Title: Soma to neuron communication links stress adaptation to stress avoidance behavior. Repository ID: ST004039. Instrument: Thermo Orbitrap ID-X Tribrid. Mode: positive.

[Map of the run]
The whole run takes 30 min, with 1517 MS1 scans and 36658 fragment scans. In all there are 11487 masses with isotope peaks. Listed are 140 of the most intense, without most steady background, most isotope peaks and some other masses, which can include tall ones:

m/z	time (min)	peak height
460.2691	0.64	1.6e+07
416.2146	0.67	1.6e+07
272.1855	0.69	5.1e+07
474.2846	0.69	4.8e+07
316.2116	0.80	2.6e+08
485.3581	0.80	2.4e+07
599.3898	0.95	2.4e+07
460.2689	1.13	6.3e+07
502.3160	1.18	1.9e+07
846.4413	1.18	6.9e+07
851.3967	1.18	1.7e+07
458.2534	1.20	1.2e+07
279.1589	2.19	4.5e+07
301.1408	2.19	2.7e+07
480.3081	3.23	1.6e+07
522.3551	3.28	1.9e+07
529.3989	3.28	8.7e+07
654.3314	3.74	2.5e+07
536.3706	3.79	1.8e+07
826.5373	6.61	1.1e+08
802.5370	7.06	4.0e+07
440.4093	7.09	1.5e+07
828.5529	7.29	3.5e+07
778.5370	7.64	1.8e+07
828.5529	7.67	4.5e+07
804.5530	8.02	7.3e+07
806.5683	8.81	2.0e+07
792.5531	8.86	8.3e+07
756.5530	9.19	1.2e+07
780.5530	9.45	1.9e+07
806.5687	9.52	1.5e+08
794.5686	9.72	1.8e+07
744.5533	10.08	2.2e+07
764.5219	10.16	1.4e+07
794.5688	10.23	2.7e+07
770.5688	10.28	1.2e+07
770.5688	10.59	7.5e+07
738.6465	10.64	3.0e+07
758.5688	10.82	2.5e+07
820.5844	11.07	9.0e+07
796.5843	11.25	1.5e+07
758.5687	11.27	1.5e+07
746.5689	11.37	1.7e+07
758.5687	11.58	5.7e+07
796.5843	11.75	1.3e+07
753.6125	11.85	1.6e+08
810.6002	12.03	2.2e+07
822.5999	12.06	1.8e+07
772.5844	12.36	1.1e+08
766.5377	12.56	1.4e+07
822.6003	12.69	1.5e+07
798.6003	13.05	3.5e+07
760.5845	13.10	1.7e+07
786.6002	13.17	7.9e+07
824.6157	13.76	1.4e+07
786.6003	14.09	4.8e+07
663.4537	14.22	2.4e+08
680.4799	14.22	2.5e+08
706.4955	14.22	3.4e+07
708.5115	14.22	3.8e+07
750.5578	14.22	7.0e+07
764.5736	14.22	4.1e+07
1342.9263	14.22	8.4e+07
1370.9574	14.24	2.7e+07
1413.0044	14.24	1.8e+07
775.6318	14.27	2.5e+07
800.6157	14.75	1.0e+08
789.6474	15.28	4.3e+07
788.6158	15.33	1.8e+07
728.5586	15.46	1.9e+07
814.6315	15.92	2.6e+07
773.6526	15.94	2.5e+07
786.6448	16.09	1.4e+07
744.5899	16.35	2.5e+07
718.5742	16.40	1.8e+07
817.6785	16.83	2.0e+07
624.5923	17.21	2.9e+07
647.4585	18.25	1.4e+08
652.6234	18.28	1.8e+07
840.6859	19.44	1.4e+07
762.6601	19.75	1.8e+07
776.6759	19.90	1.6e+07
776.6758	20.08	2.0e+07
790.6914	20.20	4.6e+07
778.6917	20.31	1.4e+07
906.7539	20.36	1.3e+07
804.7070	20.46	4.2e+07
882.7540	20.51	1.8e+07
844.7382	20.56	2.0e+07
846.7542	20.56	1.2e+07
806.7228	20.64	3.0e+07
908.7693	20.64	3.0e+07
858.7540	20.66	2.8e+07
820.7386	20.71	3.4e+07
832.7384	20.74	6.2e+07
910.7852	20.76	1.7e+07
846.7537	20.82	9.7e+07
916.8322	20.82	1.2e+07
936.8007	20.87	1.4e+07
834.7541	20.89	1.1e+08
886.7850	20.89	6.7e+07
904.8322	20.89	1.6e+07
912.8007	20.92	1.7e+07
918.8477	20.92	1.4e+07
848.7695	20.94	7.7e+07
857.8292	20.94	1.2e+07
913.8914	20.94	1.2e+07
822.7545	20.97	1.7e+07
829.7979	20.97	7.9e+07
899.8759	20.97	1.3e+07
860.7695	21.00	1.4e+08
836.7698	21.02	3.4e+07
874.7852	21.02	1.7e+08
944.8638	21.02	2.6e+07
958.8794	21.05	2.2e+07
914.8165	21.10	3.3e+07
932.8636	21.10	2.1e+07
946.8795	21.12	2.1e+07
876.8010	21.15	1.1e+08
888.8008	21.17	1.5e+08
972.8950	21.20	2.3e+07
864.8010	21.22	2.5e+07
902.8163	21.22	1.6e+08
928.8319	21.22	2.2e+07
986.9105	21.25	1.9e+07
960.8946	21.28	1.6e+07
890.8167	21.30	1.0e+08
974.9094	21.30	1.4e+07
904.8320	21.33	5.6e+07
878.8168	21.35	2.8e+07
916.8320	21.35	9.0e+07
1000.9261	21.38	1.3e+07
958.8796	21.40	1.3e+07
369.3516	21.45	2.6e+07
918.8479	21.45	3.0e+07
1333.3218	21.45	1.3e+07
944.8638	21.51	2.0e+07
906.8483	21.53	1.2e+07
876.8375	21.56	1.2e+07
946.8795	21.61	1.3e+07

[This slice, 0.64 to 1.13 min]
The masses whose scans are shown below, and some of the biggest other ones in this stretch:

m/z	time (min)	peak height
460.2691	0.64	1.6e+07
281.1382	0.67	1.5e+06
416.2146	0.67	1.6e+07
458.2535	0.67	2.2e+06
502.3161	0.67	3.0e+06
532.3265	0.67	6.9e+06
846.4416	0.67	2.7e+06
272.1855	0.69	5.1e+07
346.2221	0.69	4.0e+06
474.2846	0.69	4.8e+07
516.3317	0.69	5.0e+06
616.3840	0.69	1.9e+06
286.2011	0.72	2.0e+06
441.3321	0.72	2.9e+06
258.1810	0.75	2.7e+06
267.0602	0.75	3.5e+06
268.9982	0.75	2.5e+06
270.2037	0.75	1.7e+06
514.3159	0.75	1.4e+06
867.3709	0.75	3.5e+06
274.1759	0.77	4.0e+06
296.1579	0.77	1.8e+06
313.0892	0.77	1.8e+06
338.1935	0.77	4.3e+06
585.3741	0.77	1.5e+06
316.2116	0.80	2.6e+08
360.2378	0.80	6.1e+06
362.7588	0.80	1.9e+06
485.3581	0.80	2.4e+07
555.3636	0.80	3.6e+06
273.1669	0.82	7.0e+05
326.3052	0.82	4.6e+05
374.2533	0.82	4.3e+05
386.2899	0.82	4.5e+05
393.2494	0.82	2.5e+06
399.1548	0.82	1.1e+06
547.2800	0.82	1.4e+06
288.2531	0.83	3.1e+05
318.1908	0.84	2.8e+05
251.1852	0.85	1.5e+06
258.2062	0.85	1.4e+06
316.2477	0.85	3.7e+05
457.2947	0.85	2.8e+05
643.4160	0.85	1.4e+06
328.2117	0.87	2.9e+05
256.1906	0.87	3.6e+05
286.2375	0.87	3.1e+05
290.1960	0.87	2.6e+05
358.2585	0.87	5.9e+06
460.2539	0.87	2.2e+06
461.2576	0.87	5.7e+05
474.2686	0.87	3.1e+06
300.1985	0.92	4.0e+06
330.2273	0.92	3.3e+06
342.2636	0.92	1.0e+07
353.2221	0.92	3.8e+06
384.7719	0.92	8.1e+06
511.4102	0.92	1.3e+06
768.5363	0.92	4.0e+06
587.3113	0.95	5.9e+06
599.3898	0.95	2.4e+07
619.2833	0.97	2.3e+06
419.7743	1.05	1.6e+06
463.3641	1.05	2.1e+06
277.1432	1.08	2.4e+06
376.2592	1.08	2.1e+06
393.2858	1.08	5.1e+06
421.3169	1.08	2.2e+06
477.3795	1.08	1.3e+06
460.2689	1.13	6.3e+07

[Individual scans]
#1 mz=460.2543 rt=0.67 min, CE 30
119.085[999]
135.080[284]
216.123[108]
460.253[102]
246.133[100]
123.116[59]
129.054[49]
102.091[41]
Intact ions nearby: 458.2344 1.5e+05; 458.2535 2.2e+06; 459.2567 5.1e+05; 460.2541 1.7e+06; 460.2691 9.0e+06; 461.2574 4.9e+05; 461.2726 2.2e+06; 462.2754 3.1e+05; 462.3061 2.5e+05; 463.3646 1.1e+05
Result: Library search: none. Ranked ion formulas (unconfirmed): C22H38NO9+, score 0.83. Top candidate: [M+NH4]+ of C22H34O9. Assuming C22H38NO9+: assigned ions: 246.133 C11H20NO5+, 216.123 C10H18NO4+, 135.080 C9H11O+, 129.054 C6H9O3+, 123.116 C9H15+, 119.085 C9H11+. The spectrum may be mixed.

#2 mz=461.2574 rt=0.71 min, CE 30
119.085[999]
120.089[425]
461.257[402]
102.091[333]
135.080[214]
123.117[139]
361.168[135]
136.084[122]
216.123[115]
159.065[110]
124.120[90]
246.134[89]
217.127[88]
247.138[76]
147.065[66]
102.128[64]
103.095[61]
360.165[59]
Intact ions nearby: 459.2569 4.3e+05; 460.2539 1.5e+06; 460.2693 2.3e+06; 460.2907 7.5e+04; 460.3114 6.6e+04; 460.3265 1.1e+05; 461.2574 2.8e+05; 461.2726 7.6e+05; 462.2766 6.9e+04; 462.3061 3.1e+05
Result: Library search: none. No confident formula. Fragments with one fitting formula: 159.065 C7H11O4+, 147.065 C6H11O4+, 135.080 C9H11O+, 123.117 C9H15+, 119.085 C9H11+, 102.128 C6H16N+, 102.091 C5H12NO+. The spectrum may be mixed.

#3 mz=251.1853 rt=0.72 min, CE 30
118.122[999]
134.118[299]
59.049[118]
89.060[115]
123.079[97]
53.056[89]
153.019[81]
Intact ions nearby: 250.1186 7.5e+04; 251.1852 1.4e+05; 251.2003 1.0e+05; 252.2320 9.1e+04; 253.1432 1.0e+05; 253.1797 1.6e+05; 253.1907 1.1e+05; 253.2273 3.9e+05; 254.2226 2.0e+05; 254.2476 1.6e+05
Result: The ion is C12H27O5+. This scan alone may not settle the call. Some main peaks are unassigned, so the spectrum may be mixed.

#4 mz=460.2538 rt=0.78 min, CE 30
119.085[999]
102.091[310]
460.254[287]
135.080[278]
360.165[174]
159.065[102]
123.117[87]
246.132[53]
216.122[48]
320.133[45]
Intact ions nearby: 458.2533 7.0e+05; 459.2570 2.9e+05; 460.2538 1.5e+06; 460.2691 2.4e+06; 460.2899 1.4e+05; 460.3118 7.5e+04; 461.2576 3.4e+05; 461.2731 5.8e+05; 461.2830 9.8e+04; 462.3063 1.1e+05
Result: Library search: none. Ranked ion formulas (unconfirmed): C22H38NO9+, score 0.91. Assuming C22H38NO9+: assigned product ions: 360.165 C16H26NO8+, 320.133 C13H22NO8+, 246.132 C11H20NO5+, 216.122 C10H18NO4+, 159.065 C7H11O4+, 135.080 C9H11O+, 123.117 C9H15+, 119.085 C9H11+. The spectrum may be mixed.

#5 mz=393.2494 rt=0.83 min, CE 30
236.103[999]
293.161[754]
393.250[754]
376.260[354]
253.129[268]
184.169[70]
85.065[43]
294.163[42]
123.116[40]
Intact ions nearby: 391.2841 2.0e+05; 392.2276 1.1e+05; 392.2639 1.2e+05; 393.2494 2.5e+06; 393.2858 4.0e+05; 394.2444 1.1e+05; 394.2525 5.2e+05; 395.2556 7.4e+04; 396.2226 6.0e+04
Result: Likely formula C20H32N4O4 ([M+H]+, ion C20H33N4O4+).
Fragment ions: 85.065 C5H9O+; 123.116 C9H15+; 184.169 C11H22NO+; 236.103 C11H14N3O3+; 253.129 C11H17N4O3+; 293.161 C14H21N4O3+; 393.250 C20H33N4O4+ precursor

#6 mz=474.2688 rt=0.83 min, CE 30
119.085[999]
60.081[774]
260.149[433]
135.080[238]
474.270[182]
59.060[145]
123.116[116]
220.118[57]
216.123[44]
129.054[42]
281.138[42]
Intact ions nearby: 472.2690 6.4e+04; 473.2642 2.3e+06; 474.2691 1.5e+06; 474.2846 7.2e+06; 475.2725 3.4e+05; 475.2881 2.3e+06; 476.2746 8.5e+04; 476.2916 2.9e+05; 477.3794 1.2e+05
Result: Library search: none. Ranked ion formulas (unconfirmed): C23H40NO9+, score 0.44. Fragments with one fitting formula: 135.080 C9H11O+, 123.116 C9H15+, 119.085 C9H11+, 60.081 C3H10N+, 59.060 C2H7N2+. The spectrum may be mixed.

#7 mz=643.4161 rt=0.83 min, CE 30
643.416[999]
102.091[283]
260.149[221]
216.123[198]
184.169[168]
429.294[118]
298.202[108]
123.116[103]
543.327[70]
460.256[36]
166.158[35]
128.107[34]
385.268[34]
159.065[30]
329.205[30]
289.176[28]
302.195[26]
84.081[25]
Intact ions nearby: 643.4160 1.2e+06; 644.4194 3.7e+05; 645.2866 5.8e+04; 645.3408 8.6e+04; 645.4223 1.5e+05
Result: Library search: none. No confident formula. Fragments with one fitting formula: 159.065 C7H11O4+, 128.107 C7H14NO+, 123.116 C9H15+, 102.091 C5H12NO+, 84.081 C5H10N+.

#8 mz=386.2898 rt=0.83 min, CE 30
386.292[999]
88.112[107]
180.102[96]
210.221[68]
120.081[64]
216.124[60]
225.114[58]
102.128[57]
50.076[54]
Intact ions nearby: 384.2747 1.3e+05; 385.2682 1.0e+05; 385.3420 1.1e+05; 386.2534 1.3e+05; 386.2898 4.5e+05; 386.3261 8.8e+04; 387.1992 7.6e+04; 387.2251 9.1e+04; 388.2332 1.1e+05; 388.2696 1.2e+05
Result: Tentative composition C21H40NO5+.
Fragment ions: 88.112 C5H14N+; 102.128 C6H16N+; 120.081 C8H10N+; 180.102 C10H14NO2+; 210.221 C14H28N+; 386.292 C21H40NO5+ precursor

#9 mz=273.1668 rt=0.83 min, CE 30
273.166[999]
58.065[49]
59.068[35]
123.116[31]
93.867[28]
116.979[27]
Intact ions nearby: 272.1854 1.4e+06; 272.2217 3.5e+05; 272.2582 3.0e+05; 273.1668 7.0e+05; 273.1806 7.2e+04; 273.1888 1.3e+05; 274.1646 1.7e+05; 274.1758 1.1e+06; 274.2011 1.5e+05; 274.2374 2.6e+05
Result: The ion is C12H26NaO5+. This ion alone may not settle the call.

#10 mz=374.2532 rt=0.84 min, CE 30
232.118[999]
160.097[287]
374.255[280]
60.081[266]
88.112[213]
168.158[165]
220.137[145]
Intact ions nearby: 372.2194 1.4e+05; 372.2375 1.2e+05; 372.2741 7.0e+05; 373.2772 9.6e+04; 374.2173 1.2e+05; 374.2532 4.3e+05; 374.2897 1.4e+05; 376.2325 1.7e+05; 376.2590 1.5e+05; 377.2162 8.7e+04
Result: Tentative composition C19H36NO6+. This scan alone may not settle the call.
Fragment ions: 60.081 C3H10N+; 88.112 C5H14N+; 160.097 C7H14NO3+; 232.118 C10H18NO5+; 374.255 C19H36NO6+ precursor
Ranked candidates for C19H35NO6 [M+H]+: Dodecanedioylcarnitine, C[N+](C)(C)C(CCC(=O)[O-])OC(=O)CCCCCCCCCCC(=O)O 0.11; none of these 0.89

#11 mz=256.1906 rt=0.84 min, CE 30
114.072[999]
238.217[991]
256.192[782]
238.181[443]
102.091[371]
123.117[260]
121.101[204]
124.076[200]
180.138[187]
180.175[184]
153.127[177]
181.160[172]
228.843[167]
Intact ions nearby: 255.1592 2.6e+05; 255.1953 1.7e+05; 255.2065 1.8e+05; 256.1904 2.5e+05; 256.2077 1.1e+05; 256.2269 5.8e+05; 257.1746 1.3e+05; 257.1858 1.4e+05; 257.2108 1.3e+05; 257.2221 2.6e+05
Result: Tentative composition C14H26NO3+. This scan alone may not settle the call. The spectrum may be mixed.

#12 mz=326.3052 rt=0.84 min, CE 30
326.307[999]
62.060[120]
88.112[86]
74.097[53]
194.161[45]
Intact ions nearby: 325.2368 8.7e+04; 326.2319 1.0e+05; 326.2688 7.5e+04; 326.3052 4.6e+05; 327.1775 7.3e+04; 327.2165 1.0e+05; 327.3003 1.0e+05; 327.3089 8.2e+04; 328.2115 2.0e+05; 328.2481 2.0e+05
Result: Likely the lipid NAE 18:1 (C20H39NO2, [M+H]+).
Fragment ions: 62.060 C2H8NO+; 74.097 C4H12N+; 88.112 C5H14N+; 326.307 C20H40NO2+ precursor

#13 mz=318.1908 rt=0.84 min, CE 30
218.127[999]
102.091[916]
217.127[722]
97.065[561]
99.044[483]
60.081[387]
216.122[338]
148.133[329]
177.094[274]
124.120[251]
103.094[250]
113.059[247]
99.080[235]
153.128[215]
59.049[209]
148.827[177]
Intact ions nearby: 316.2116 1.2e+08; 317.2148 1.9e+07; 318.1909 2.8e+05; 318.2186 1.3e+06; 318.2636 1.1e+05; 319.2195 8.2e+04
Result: The ion is C15H28NO6+. This scan alone may not settle the call. The spectrum may be mixed.
Fragment ions: 59.049 C3H7O+; 97.065 C6H9O+; 99.044 C5H7O2+; 99.080 C6H11O+; 113.059 C6H9O2+; 153.128 C10H17O+; 216.122 C10H18NO4+

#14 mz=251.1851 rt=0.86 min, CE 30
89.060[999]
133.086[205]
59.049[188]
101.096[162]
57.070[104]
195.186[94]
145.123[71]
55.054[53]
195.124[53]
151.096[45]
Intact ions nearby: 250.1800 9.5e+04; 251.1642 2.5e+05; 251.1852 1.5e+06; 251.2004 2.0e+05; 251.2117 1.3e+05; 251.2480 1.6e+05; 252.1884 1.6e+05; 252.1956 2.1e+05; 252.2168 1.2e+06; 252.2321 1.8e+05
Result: Level 2: Tetraethyleneglycol monobutyl ether | C12H26O5 | [M+H]+ | CCCCOCCOCCOCCOCCO.
Fragment ions: 55.054 C4H7+; 57.070 C4H9+ from *CCCC; 59.049 C3H7O+; 89.060 C4H9O2+ from *CCOCCO; 101.096 C6H13O+ from *CCOCCCC; 133.086 C6H13O3+ from *CCOCCOCCO; 145.123 C8H17O2+ from *CCOCCOCCCC; 151.096 C6H15O4+ from *OCCOCCOCCO

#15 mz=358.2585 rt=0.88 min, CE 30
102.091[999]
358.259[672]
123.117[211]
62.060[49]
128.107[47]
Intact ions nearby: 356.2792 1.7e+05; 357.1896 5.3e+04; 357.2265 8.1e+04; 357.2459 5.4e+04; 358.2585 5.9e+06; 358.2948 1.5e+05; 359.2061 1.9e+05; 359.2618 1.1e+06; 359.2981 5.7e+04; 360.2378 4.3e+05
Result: Tentative composition C19H36NO5+.
Fragment ions: 62.060 C2H8NO+; 102.091 C5H12NO+; 123.117 C9H15+; 128.107 C7H14NO+; 358.259 C19H36NO5+ precursor

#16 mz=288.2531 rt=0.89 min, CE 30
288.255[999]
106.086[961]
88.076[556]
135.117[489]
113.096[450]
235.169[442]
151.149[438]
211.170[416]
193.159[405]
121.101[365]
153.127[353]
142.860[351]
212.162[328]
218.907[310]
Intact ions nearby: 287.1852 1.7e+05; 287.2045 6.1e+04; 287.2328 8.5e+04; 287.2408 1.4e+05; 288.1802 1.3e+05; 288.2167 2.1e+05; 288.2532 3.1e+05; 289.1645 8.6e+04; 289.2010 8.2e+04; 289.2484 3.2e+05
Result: The ion is C16H34NO3+.
Fragment ions: 113.096 C7H13O+; 121.101 C9H13+; 135.117 C10H15+; 151.149 C11H19+; 153.127 C10H17O+; 193.159 C13H21O+; 211.170 C13H23O2+; 288.255 C16H34NO3+ precursor

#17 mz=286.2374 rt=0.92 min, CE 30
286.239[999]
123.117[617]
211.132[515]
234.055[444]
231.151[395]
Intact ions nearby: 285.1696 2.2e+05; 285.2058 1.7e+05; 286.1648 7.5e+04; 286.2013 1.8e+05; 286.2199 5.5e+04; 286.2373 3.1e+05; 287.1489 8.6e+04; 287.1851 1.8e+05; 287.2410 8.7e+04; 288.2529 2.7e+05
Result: Tentative composition C16H32NO3+. This scan alone may not settle the call.

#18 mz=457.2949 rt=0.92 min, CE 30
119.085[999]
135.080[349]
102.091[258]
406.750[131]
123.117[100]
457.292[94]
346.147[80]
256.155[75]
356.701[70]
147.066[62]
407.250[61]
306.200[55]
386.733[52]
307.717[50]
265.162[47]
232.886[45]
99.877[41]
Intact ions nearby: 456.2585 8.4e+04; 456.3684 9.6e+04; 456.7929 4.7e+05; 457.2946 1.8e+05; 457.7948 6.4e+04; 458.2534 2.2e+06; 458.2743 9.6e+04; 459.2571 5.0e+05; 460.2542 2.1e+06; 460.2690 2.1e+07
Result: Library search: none. No confident formula. Fragments with one fitting formula: 135.080 C9H11O+, 123.117 C9H15+, 119.085 C9H11+, 102.091 C5H12NO+. The spectrum may be mixed.

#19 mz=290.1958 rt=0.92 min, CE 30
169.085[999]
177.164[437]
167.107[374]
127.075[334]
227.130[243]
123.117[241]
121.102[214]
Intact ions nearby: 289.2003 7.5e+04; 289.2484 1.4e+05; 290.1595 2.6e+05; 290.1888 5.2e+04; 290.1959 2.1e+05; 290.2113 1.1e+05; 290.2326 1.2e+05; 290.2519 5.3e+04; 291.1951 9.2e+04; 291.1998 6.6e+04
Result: Likely formula C14H24O5 ([M+NH4]+, ion C14H28NO5+). The spectrum may be mixed.

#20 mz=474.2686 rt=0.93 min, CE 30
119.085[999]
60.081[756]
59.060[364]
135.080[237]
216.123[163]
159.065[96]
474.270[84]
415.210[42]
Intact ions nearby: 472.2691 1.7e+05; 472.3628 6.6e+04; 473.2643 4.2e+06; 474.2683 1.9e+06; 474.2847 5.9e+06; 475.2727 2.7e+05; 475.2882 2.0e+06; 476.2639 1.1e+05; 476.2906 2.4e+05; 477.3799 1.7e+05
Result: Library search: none. Ranked ion formulas (unconfirmed): C22H37N5NaO5+, score 0.09. Fragments with one fitting formula: 159.065 C7H11O4+, 135.080 C9H11O+, 119.085 C9H11+, 60.081 C3H10N+, 59.060 C2H7N2+. The spectrum may be mixed.

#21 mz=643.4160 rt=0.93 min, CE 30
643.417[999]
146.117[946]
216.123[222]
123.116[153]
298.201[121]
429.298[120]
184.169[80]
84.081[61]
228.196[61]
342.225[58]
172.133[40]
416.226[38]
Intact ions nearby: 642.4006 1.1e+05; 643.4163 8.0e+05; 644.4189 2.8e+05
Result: Tentative composition C33H59N2O10+.
Fragment ions: 84.081 C5H10N+; 123.116 C9H15+; 146.117 C7H16NO2+; 172.133 C9H18NO2+; 184.169 C11H22NO+; 216.123 C10H18NO4+; 228.196 C13H26NO2+; 298.201 C16H28NO4+; 416.226 C20H34NO8+; 643.417 C33H59N2O10+ precursor

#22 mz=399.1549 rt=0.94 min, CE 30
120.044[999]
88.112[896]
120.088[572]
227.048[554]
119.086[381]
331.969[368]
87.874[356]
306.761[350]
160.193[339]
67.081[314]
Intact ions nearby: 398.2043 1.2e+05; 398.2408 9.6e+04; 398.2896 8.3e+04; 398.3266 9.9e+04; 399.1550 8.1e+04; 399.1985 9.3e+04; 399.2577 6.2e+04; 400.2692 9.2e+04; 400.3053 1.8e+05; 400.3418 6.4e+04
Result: The ion is C21H23N2O6+. This scan alone may not settle the call. The spectrum may be mixed.

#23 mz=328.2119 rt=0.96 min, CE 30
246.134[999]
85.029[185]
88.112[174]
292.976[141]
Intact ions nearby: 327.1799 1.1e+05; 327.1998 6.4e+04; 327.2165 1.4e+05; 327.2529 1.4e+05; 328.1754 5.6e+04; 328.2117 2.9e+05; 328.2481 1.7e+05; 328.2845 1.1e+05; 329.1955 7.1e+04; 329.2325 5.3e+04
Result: Tentative composition C17H30NO5+. The spectrum may be mixed.
Fragment ions: 85.029 C4H5O2+; 88.112 C5H14N+; 246.134 C11H20NO5+ (C6H10 lost)

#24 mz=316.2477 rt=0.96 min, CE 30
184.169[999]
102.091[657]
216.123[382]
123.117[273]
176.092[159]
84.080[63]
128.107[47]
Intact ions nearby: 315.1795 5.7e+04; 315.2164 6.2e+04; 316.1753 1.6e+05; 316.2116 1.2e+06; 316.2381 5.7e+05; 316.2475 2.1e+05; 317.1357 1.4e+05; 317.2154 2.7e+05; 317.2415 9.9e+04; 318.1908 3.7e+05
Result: Tentative composition C17H34NO4+. The spectrum may be mixed.
Fragment ions: 84.080 C5H10N+; 102.091 C5H12NO+; 123.117 C9H15+; 128.107 C7H14NO+; 176.092 C7H14NO4+; 184.169 C11H22NO+; 216.123 C10H18NO4+

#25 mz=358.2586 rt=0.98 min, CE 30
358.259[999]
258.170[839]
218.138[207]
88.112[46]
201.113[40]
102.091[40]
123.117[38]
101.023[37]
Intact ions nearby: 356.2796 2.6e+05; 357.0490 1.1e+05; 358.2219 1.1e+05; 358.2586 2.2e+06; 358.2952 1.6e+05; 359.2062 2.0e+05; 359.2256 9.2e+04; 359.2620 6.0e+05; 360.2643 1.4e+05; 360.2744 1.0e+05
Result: Likely formula C19H35NO5 ([M+H]+, ion C19H36NO5+).
Fragment ions: 88.112 C5H14N+; 101.023 C4H5O3+; 102.091 C5H12NO+; 123.117 C9H15+; 201.113 C10H17O4+; 218.138 C10H20NO4+; 258.170 C13H24NO4+; 358.259 C19H36NO5+ precursor
Ranked candidates for C19H35NO5 [M+H]+: CCC(CC)(C(=O)OC)C(=O)OCCN1C(C)(C)CC(O)CC1(C)C 0.16; CCCCOC(=O)CCC(=O)OCCN1C(C)(C)CC(O)CC1(C)C (in silico) 0.13; none of these 0.71

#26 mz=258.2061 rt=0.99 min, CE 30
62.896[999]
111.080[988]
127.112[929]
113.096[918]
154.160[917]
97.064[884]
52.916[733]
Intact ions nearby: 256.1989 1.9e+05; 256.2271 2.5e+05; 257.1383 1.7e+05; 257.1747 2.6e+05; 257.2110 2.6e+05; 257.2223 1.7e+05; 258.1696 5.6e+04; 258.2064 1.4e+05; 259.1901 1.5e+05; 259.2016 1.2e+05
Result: Tentative composition C14H28NO3+. This scan alone may not settle the call.
Fragment ions: 97.064 C6H9O+; 111.080 C7H11O+; 113.096 C7H13O+; 127.112 C8H15O+; 154.160 C10H20N+

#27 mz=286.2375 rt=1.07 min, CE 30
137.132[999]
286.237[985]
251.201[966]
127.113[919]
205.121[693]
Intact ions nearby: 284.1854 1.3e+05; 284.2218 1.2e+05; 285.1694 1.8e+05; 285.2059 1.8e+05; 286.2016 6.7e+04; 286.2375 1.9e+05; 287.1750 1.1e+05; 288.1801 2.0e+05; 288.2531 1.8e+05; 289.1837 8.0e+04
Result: Tentative composition C16H32NO3+.
Fragment ions: 137.132 C10H17+; 251.201 C16H27O2+ (H2O + NH3 lost); 286.237 C16H32NO3+ precursor

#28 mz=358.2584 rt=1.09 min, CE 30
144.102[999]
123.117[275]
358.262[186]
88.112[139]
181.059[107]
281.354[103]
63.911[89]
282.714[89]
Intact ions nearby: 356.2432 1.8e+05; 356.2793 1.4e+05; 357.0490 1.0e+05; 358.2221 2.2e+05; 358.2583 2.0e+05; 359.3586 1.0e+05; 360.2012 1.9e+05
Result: Tentative composition C19H36NO5+. The spectrum may be mixed.
Fragment ions: 88.112 C5H14N+; 123.117 C9H15+; 144.102 C7H14NO2+; 358.262 C19H36NO5+ precursor

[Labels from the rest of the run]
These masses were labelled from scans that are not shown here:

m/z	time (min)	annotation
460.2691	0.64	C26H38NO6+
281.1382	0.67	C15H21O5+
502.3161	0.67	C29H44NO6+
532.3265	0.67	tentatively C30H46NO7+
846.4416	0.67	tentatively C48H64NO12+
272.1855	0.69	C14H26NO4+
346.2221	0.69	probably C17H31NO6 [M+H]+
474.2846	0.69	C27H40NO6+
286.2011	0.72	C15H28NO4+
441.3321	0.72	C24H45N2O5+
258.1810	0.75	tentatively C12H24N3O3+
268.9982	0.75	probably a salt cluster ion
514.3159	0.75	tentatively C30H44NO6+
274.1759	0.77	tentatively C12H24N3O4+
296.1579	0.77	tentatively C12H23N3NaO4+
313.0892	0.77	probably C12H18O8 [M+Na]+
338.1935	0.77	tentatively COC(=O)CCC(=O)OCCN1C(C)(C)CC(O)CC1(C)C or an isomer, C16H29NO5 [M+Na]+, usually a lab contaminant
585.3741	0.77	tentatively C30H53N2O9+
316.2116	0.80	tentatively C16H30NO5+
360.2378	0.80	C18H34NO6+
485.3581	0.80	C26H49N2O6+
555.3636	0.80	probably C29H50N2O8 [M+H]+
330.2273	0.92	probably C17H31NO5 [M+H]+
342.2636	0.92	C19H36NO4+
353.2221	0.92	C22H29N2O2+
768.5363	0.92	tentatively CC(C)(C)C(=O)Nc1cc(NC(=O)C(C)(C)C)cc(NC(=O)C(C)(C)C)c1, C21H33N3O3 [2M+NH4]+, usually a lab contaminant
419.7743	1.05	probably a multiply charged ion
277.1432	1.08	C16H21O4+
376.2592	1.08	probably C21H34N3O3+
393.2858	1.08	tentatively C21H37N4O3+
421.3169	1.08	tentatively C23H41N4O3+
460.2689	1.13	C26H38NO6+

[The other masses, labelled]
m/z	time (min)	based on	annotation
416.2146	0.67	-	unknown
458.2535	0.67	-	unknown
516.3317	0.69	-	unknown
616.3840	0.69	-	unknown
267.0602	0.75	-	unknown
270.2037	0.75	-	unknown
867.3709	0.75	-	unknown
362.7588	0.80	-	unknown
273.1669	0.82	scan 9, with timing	probably [M+Na]+ of the molecule that gives 251.1852 (putatively Tetraethyleneglycol monobutyl ether), usually a lab contaminant
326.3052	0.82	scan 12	likely NAE 18:1, C20H39NO2 [M+H]+
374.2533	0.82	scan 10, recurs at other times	tentatively C19H36NO6+ (perhaps background, or a peak's tail)
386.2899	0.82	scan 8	tentatively C21H40NO5+
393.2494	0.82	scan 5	probably C20H32N4O4 [M+H]+
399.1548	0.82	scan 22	probably C21H23N2O6+ (the spectrum may be mixed)
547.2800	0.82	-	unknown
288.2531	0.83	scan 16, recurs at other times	C16H34NO3+ (perhaps background, or a peak's tail)
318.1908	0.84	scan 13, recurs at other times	probably C15H28NO6+ (the spectrum may be mixed) (perhaps background, or a peak's tail)
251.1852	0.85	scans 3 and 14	putatively Tetraethyleneglycol monobutyl ether, C12H26O5 [M+H]+, usually a lab contaminant
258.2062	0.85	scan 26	tentatively C14H28NO3+
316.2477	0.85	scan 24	tentatively C17H34NO4+ (the spectrum may be mixed)
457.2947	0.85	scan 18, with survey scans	probably an isotope peak of 456.7929
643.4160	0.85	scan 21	tentatively C33H59N2O10+
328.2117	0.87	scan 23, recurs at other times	tentatively C17H30NO5+ (the spectrum may be mixed) (perhaps background, or a peak's tail)
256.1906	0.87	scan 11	tentatively C14H26NO3+ (the spectrum may be mixed)
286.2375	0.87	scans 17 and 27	tentatively C16H32NO3+
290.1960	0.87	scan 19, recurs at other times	probably C14H24O5 [M+NH4]+ (the spectrum may be mixed) (perhaps background, or a peak's tail)
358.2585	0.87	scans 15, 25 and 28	probably C19H35NO5 [M+H]+
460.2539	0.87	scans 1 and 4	unknown
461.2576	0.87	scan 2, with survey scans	probably an isotope peak of 460.2539
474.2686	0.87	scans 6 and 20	unknown
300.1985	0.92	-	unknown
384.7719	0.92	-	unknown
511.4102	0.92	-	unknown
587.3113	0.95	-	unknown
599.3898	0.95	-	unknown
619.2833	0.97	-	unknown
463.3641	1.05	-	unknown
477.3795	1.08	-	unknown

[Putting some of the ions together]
- At 0.85 min, 2 masses probably come from one molecule, putatively Tetraethyleneglycol monobutyl ether (C12H26O5), usually a lab contaminant: 251.1852 [M+H]+ and 273.1669 [M+Na]+.